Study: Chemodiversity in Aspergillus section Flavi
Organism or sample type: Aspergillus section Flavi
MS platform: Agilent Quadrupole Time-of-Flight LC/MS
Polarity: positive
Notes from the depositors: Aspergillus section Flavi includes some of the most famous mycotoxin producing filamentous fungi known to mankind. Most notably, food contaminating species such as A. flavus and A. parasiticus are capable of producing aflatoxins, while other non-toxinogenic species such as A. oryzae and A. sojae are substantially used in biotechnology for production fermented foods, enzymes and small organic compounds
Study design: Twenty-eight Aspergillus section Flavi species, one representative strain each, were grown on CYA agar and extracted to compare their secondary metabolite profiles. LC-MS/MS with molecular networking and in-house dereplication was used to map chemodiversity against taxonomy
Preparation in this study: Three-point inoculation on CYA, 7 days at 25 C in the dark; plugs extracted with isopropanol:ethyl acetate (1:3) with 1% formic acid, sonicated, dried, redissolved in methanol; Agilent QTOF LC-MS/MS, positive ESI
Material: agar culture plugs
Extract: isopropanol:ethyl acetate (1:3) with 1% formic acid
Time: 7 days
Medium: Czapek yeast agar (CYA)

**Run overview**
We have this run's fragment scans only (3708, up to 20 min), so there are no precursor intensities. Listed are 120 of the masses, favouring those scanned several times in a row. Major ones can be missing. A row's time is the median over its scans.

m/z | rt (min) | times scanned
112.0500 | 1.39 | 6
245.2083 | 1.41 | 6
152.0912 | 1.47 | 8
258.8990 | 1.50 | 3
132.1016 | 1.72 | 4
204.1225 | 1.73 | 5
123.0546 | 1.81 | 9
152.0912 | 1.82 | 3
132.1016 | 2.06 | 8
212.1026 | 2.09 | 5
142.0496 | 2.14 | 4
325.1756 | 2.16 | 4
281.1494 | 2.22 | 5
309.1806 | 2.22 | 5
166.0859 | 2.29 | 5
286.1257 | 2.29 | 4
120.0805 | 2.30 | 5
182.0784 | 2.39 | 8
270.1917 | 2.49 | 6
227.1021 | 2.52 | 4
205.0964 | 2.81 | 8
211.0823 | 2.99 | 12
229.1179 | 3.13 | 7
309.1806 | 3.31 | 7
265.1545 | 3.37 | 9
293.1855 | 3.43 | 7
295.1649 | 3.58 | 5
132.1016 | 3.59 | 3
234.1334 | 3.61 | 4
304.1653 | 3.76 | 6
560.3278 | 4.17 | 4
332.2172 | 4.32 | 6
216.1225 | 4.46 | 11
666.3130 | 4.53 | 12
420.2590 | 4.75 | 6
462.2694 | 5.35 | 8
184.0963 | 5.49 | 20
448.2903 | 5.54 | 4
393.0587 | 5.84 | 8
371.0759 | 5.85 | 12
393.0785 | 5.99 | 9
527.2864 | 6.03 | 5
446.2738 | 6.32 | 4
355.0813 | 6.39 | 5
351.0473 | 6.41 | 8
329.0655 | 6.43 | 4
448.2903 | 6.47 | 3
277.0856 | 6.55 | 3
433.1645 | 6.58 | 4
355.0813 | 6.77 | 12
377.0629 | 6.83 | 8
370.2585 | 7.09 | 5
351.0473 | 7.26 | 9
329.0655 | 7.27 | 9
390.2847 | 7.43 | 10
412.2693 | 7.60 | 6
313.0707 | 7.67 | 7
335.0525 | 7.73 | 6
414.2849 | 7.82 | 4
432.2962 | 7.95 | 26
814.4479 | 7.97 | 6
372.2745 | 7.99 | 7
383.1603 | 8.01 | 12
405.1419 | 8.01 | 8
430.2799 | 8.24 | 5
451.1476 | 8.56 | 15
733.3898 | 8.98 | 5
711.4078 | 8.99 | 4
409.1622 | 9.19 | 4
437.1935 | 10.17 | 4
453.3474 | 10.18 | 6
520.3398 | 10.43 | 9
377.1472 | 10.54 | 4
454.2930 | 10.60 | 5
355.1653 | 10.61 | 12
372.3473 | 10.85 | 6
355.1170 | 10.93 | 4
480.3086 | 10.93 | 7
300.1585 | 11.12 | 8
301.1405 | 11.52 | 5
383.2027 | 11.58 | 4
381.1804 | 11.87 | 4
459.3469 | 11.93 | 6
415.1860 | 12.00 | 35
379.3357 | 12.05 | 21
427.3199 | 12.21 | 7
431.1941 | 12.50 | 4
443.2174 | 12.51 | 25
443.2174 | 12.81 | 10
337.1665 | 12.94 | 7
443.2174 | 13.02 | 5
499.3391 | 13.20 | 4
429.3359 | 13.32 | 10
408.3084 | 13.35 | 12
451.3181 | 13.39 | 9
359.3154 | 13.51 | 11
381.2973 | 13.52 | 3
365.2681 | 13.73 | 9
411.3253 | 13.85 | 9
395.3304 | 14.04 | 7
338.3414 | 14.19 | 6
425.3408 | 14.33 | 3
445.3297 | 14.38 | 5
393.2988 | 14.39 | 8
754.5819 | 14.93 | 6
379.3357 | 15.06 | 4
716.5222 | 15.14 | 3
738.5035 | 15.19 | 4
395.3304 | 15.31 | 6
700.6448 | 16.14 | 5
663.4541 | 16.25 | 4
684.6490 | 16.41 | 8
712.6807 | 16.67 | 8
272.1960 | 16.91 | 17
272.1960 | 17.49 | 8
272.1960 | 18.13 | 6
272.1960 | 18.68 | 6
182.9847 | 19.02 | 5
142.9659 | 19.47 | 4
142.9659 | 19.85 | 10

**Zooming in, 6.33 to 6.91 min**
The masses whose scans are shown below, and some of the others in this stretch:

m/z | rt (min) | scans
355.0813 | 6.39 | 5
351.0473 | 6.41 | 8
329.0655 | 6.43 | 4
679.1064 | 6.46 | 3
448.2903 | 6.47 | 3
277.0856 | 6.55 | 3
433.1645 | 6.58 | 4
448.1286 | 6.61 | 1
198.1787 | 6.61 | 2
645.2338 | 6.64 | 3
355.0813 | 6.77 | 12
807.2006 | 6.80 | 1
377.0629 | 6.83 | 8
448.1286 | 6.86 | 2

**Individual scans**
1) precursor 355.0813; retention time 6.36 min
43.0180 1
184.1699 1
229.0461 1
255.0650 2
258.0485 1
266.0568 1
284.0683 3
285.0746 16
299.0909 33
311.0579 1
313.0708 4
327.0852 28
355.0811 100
Ion C19H15O7+, likely [M+H]+ of C19H14O7; structure open. (p = 0.95).
Peaks:
m/z 43.0180 C2H3O+
m/z 255.0650 C15H11O4+
m/z 285.0746 C16H13O5+
m/z 299.0909 C17H15O5+
m/z 313.0708 C17H13O6+
m/z 327.0852 C18H15O6+
m/z 355.0811 C19H15O7+ (precursor)
Ranked candidates for C19H14O7 [M+H]+:
COc1cccc2oc3c4c(cc(OC)c3c(=O)c12)OC1OC2OC2C41, p=0.18
COc1cccc2oc3c4c(cc(OC)c3c(=O)c12)OC1OC=CC41O, p=0.17
COc1ccc(O)c2c(=O)c3c(OC)c4c(cc3oc12)C1C=COC1O4, p=0.06
other, p=0.59

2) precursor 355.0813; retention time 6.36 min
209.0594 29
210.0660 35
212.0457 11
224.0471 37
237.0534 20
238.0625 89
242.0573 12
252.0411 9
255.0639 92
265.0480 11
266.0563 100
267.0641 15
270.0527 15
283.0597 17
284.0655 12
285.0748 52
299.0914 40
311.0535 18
Ion C19H15O7+, likely [M+H]+ of C19H14O7; structure open. (p = 0.97).
Peaks:
m/z 209.0594 C14H9O2+
m/z 210.0660 C14H10O2+•
m/z 212.0457 C13H8O3+•
m/z 224.0471 C14H8O3+•
m/z 237.0534 C15H9O3+
m/z 238.0625 C15H10O3+•
m/z 242.0573 C14H10O4+•
m/z 255.0639 C15H11O4+
m/z 265.0480 C16H9O4+
m/z 266.0563 C16H10O4+•
m/z 267.0641 C16H11O4+
m/z 270.0527 C15H10O5+•
m/z 283.0597 C16H11O5+
m/z 284.0655 C16H12O5+•
m/z 285.0748 C16H13O5+
m/z 299.0914 C17H15O5+
m/z 311.0535 C17H11O6+

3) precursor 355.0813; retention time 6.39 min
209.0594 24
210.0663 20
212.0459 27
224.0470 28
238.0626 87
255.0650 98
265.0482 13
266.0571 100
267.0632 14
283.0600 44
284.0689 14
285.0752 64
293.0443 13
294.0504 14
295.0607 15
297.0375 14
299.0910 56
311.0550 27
Ion C19H15O7+, likely [M+H]+ of C19H14O7; structure open. (p = 0.97).
Peaks:
m/z 209.0594 C14H9O2+
m/z 210.0663 C14H10O2+•
m/z 212.0459 C13H8O3+•
m/z 224.0470 C14H8O3+•
m/z 238.0626 C15H10O3+•
m/z 255.0650 C15H11O4+
m/z 265.0482 C16H9O4+
m/z 266.0571 C16H10O4+•
m/z 283.0600 C16H11O5+
m/z 284.0689 C16H12O5+•
m/z 285.0752 C16H13O5+
m/z 293.0443 C17H9O5+
m/z 294.0504 C17H10O5+•
m/z 295.0607 C17H11O5+
m/z 297.0375 C16H9O6+
m/z 299.0910 C17H15O5+
m/z 311.0550 C17H11O6+

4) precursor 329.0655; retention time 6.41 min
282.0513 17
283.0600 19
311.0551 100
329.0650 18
Ion C17H13O7+, likely [M+H]+ of C17H12O7; structure open. (p = 0.75).
Peaks:
m/z 282.0513 C16H10O5+•
m/z 283.0600 C16H11O5+
m/z 311.0551 C17H11O6+
m/z 329.0650 C17H13O7+ (precursor)
Ranked candidates for C17H12O7 [M+H]+:
Aflatoxin Q1, COc1cc2c(c3oc(=O)c4c(c13)C(O)CC4=O)C1C=COC1O2, p=0.16
aflatoxin G1, COc1cc2c(c3oc(=O)c4c(c13)CCOC4=O)C1C=COC1O2, p=0.05
Aflatoxin M1, COc1cc2c(c3oc(=O)c4c(c13)CCC4=O)C1(O)C=COC1O2, p=0.04
other, p=0.75

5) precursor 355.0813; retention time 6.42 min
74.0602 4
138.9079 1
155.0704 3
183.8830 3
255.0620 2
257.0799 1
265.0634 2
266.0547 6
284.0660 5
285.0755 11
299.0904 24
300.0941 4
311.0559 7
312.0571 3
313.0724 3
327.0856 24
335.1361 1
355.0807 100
Ion C19H15O7+, likely [M+H]+ of C19H14O7; structure open. (p = 0.93).
Peaks:
m/z 257.0799 C15H13O4+
m/z 284.0660 C16H12O5+•
m/z 285.0755 C16H13O5+
m/z 299.0904 C17H15O5+
m/z 311.0559 C17H11O6+
m/z 327.0856 C18H15O6+
m/z 355.0807 C19H15O7+ (precursor)
Ranked candidates for C19H14O7 [M+H]+:
COc1cccc2oc3c4c(cc(OC)c3c(=O)c12)OC1OC2OC2C41, p=0.18
COc1cccc2oc3c4c(cc(OC)c3c(=O)c12)OC1OC=CC41O, p=0.17
COc1ccc(O)c2c(=O)c3c(OC)c4c(cc3oc12)C1C=COC1O4, p=0.06
other, p=0.59

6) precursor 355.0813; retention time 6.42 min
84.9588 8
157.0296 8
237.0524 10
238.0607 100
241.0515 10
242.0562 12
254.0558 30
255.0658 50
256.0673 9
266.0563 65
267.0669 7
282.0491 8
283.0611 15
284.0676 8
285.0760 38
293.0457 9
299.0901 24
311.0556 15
Ion C19H15O7+, likely [M+H]+ of C19H14O7; structure open. (p = 0.95).
Peaks:
m/z 238.0607 C15H10O3+•
m/z 242.0562 C14H10O4+•
m/z 254.0558 C15H10O4+•
m/z 255.0658 C15H11O4+
m/z 266.0563 C16H10O4+•
m/z 283.0611 C16H11O5+
m/z 285.0760 C16H13O5+
m/z 299.0901 C17H15O5+
m/z 311.0556 C17H11O6+

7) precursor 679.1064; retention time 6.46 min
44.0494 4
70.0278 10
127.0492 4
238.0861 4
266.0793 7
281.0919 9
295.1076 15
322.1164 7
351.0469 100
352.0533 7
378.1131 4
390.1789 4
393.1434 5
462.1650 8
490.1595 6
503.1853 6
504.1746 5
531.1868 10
Comes out with scan 4, and together they fit one molecule, C17H12O7, as [M+H]+ there and [2M+Na]+ here. That would make the ion C34H24NaO14+.
Peaks:
m/z 281.0919 C19H14NaO+
m/z 295.1076 C20H16NaO+

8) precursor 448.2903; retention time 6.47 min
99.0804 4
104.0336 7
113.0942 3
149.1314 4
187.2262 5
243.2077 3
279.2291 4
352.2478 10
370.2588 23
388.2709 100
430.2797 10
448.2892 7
Tentative composition C22H42NO8+. A better scan would help confirm this. (p = 0.81).
Peaks:
m/z 99.0804 C6H11O+
m/z 352.2478 C20H34NO4+
m/z 370.2588 C20H36NO5+
m/z 388.2709 C20H38NO6+
m/z 430.2797 C22H40NO7+
m/z 448.2892 C22H42NO8+ (precursor)

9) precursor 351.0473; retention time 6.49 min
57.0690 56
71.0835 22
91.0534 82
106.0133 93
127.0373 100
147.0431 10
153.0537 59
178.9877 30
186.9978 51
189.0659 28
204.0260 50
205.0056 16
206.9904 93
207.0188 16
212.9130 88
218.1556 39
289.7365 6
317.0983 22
Appears at about the same time as scan 4, and the two masses fit one molecule, C17H12O7, as [M+H]+ there and [M+Na]+ here. That would make the ion C17H12NaO7+.

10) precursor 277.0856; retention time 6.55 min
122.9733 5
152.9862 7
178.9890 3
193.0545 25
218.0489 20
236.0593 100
Reads as calcium adduct ion (CaC12H17N2O3+). (p = 0.75)

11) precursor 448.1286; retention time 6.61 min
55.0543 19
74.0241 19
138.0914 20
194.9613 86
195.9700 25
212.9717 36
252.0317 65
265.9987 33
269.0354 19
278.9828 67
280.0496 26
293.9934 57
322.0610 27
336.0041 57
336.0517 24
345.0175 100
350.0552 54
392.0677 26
Fragments with one fitting formula: 138.0914 C8H12NO+, 74.0241 C2H4NO2+, 55.0543 C4H7+. Candidate ion formulas, none certain: C18H28NO8P2+ 0.33. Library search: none.

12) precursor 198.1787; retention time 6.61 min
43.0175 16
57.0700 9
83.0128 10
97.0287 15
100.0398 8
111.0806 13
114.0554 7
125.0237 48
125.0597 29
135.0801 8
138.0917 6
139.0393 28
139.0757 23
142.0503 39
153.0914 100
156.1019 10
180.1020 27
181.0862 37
Formula: undetermined. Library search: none.

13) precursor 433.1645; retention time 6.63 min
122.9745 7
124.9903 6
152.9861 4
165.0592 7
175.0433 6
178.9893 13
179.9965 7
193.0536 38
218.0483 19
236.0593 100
Formula: undetermined. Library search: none.

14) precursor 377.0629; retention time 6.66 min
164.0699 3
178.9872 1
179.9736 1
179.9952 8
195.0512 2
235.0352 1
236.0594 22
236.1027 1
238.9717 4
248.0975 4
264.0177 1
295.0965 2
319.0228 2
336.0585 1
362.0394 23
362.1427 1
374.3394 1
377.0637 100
Tentative composition C19H14NaO7+. (p = 0.87).
Peaks:
m/z 362.0394 C18H11NaO7+•
m/z 377.0637 C19H14NaO7+ (precursor)

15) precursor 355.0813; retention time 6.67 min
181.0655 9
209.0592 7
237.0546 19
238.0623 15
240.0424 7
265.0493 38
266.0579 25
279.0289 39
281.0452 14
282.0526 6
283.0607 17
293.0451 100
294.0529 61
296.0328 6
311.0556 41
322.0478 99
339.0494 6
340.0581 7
Ion C19H15O7+, likely [M+H]+ of C19H14O7; structure open. (p = 0.99).
Peaks:
m/z 181.0655 C13H9O+
m/z 209.0592 C14H9O2+
m/z 237.0546 C15H9O3+
m/z 238.0623 C15H10O3+•
m/z 265.0493 C16H9O4+
m/z 266.0579 C16H10O4+•
m/z 281.0452 C16H9O5+
m/z 283.0607 C16H11O5+
m/z 293.0451 C17H9O5+
m/z 294.0529 C17H10O5+•
m/z 311.0556 C17H11O6+
m/z 322.0478 C18H10O6+•
m/z 339.0494 C18H11O7+

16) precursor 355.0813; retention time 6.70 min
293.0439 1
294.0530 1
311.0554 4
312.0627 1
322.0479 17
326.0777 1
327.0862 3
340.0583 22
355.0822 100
Ion C19H15O7+, likely [M+H]+ of C19H14O7; structure open. (p = 0.97).
Peaks:
m/z 311.0554 C17H11O6+
m/z 322.0479 C18H10O6+•
m/z 327.0862 C18H15O6+
m/z 340.0583 C18H12O7+•
m/z 355.0822 C19H15O7+ (precursor)
Ranked candidates for C19H14O7 [M+H]+:
COc1c2c(c3oc4cccc(O)c4c(=O)c3c1OC)C1C=COC1O2, p=0.16
COc1ccc(O)c2c(=O)c3c(OC)c4c(cc3oc12)C1C=COC1O4, p=0.07
COc1cccc2oc3c4c(c(O)c(OC)c3c(=O)c12)OC1OC=CC41 (in silico), p=0.06
COc1c(O)ccc2oc3c4c(cc(OC)c3c(=O)c12)OC1OC=CC41 (in silico), p=0.04
other, p=0.67

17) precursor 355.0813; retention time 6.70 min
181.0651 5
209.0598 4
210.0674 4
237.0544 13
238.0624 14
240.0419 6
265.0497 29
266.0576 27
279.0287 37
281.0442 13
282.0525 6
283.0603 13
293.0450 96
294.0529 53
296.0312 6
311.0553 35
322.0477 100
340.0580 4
Ion C19H15O7+, likely [M+H]+ of C19H14O7; structure open. (p = 0.99).
Peaks:
m/z 181.0651 C13H9O+
m/z 209.0598 C14H9O2+
m/z 237.0544 C15H9O3+
m/z 238.0624 C15H10O3+•
m/z 265.0497 C16H9O4+
m/z 266.0576 C16H10O4+•
m/z 281.0442 C16H9O5+
m/z 283.0603 C16H11O5+
m/z 293.0450 C17H9O5+
m/z 294.0529 C17H10O5+•
m/z 311.0553 C17H11O6+
m/z 322.0477 C18H10O6+•

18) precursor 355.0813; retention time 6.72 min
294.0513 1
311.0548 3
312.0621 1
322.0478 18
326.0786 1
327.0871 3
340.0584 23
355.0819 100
Ion C19H15O7+, likely [M+H]+ of C19H14O7; structure open. (p = 0.97).
Peaks:
m/z 311.0548 C17H11O6+
m/z 322.0478 C18H10O6+•
m/z 327.0871 C18H15O6+
m/z 340.0584 C18H12O7+•
m/z 355.0819 C19H15O7+ (precursor)
Ranked candidates for C19H14O7 [M+H]+:
COc1c2c(c3oc4cccc(O)c4c(=O)c3c1OC)C1C=COC1O2, p=0.16
COc1ccc(O)c2c(=O)c3c(OC)c4c(cc3oc12)C1C=COC1O4, p=0.07
COc1cccc2oc3c4c(c(O)c(OC)c3c(=O)c12)OC1OC=CC41 (in silico), p=0.06
COc1c(O)ccc2oc3c4c(cc(OC)c3c(=O)c12)OC1OC=CC41 (in silico), p=0.04
other, p=0.67

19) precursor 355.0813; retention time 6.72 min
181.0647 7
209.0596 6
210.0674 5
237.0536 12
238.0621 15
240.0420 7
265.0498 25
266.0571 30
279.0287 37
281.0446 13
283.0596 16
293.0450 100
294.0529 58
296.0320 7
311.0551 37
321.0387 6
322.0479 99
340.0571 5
Ion C19H15O7+, likely [M+H]+ of C19H14O7; structure open. (p = 0.99).
Peaks:
m/z 181.0647 C13H9O+
m/z 209.0596 C14H9O2+
m/z 237.0536 C15H9O3+
m/z 238.0621 C15H10O3+•
m/z 265.0498 C16H9O4+
m/z 266.0571 C16H10O4+•
m/z 281.0446 C16H9O5+
m/z 283.0596 C16H11O5+
m/z 293.0450 C17H9O5+
m/z 294.0529 C17H10O5+•
m/z 311.0551 C17H11O6+
m/z 322.0479 C18H10O6+•

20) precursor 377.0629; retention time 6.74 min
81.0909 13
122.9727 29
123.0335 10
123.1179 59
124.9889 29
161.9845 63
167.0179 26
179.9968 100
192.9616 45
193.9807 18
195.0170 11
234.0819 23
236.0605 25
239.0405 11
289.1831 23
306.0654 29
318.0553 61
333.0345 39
Appears at about the same time as scan 15, and the two masses fit one molecule, C19H14O7, as [M+H]+ there and [M+Na]+ here. The ion is then C19H14NaO7+.

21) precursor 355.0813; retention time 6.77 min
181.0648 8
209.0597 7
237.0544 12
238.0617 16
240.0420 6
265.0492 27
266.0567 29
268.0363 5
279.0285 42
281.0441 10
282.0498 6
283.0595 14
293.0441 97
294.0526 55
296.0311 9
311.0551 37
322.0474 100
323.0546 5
Ion C19H15O7+, likely [M+H]+ of C19H14O7; structure open. (p = 0.99).
Peaks:
m/z 181.0648 C13H9O+
m/z 209.0597 C14H9O2+
m/z 237.0544 C15H9O3+
m/z 238.0617 C15H10O3+•
m/z 265.0492 C16H9O4+
m/z 266.0567 C16H10O4+•
m/z 281.0441 C16H9O5+
m/z 283.0595 C16H11O5+
m/z 293.0441 C17H9O5+
m/z 294.0526 C17H10O5+•
m/z 311.0551 C17H11O6+
m/z 322.0474 C18H10O6+•
m/z 323.0546 C18H11O6+

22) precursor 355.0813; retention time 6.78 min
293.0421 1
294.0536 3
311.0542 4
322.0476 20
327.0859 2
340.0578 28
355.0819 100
Ion C19H15O7+, likely [M+H]+ of C19H14O7; structure open. (p = 0.97).
Peaks:
m/z 293.0421 C17H9O5+
m/z 311.0542 C17H11O6+
m/z 322.0476 C18H10O6+•
m/z 327.0859 C18H15O6+
m/z 340.0578 C18H12O7+•
m/z 355.0819 C19H15O7+ (precursor)
Ranked candidates for C19H14O7 [M+H]+:
COc1c2c(c3oc4cccc(O)c4c(=O)c3c1OC)C1C=COC1O2, p=0.16
COc1ccc(O)c2c(=O)c3c(OC)c4c(cc3oc12)C1C=COC1O4, p=0.07
COc1cccc2oc3c4c(c(O)c(OC)c3c(=O)c12)OC1OC=CC41 (in silico), p=0.06
COc1c(O)ccc2oc3c4c(cc(OC)c3c(=O)c12)OC1OC=CC41 (in silico), p=0.04
other, p=0.67

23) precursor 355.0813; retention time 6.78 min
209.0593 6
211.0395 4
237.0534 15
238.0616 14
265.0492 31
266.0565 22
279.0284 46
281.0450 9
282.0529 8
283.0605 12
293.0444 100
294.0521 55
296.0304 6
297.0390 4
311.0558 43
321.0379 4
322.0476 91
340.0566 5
Ion C19H15O7+, likely [M+H]+ of C19H14O7; structure open. (p = 0.99).
Peaks:
m/z 209.0593 C14H9O2+
m/z 237.0534 C15H9O3+
m/z 238.0616 C15H10O3+•
m/z 265.0492 C16H9O4+
m/z 266.0565 C16H10O4+•
m/z 281.0450 C16H9O5+
m/z 283.0605 C16H11O5+
m/z 293.0444 C17H9O5+
m/z 294.0521 C17H10O5+•
m/z 311.0558 C17H11O6+
m/z 322.0476 C18H10O6+•

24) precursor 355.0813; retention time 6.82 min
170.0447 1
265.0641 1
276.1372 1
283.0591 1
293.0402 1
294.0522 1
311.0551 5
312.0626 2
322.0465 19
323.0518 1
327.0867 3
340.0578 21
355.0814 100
Ion C19H15O7+, likely [M+H]+ of C19H14O7; structure open. (p = 0.97).
Peaks:
m/z 311.0551 C17H11O6+
m/z 312.0626 C17H12O6+•
m/z 322.0465 C18H10O6+•
m/z 327.0867 C18H15O6+
m/z 340.0578 C18H12O7+•
m/z 355.0814 C19H15O7+ (precursor)
Ranked candidates for C19H14O7 [M+H]+:
COc1c2c(c3oc4cccc(O)c4c(=O)c3c1OC)C1C=COC1O2, p=0.16
COc1ccc(O)c2c(=O)c3c(OC)c4c(cc3oc12)C1C=COC1O4, p=0.07
COc1cccc2oc3c4c(c(O)c(OC)c3c(=O)c12)OC1OC=CC41 (in silico), p=0.06
COc1c(O)ccc2oc3c4c(cc(OC)c3c(=O)c12)OC1OC=CC41 (in silico), p=0.04
other, p=0.67

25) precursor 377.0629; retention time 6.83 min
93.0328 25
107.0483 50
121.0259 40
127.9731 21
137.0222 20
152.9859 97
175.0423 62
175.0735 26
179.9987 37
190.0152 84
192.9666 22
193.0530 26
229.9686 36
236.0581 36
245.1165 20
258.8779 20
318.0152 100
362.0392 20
Appears at about the same time as scan 15, and the two masses fit one molecule, C19H14O7, as [M+H]+ there and [M+Na]+ here. So this ion is probably C19H14NaO7+.

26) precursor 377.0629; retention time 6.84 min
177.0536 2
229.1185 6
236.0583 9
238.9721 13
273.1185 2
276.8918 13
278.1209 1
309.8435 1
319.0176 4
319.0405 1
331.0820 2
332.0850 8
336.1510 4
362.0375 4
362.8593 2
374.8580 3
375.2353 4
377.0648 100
Appears at about the same time as scan 15, and the two masses fit one molecule, C19H14O7, as [M+H]+ there and [M+Na]+ here. The ion is then C19H14NaO7+.

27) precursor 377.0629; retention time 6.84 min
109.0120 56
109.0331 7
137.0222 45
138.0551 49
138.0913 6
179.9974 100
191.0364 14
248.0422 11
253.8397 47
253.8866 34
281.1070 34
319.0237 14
Comes out with scan 15, and the two masses fit one molecule, C19H14O7, as [M+H]+ there and [M+Na]+ here. The ion is then C19H14NaO7+.

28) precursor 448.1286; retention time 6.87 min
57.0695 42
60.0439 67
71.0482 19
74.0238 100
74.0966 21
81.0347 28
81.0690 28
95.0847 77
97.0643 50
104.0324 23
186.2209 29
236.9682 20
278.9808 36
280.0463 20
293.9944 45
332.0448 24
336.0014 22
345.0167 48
Fragments with one fitting formula: 95.0847 C7H11+, 81.0690 C6H9+, 74.0966 C4H12N+, 74.0238 C2H4NO2+, 60.0439 C2H6NO+, 57.0695 C4H9+. Formula: undetermined. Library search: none.

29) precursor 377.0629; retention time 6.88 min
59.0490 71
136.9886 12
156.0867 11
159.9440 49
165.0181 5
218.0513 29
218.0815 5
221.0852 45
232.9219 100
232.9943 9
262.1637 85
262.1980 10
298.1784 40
This mass peaks at the same time as that of scan 15, and the two masses fit one molecule, C19H14O7, as [M+H]+ there and [M+Na]+ here. So this ion is probably C19H14NaO7+.

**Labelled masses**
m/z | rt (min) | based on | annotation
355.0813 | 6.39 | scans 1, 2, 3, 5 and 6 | probably C19H14O7 [M+H]+
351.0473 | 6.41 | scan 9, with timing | probably [M+Na]+ of the molecule that gives 329.0655 (C17H12O7)
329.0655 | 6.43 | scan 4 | probably C17H12O7 [M+H]+
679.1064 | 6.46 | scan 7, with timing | probably [2M+Na]+ of the molecule that gives 329.0655 (C17H12O7)
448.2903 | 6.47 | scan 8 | tentatively C22H42NO8+
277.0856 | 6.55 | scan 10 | probably a calcium adduct ion
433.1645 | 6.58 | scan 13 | unknown
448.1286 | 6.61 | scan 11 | unknown
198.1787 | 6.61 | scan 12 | unknown
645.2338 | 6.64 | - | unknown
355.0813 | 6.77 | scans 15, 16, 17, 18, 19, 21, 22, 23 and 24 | probably C19H14O7 [M+H]+
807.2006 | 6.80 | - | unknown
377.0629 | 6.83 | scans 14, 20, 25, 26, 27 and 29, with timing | probably [M+Na]+ of the molecule that gives 355.0813 (C19H14O7)
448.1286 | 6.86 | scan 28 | unknown

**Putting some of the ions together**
- At 6.43 min, 3 masses probably come from one molecule, C17H12O7: 329.0655 [M+H]+, 351.0473 [M+Na]+ and 679.1064 [2M+Na]+.
- At 6.77 min, 2 masses probably come from one molecule, C19H14O7: 355.0813 [M+H]+ and 377.0629 [M+Na]+.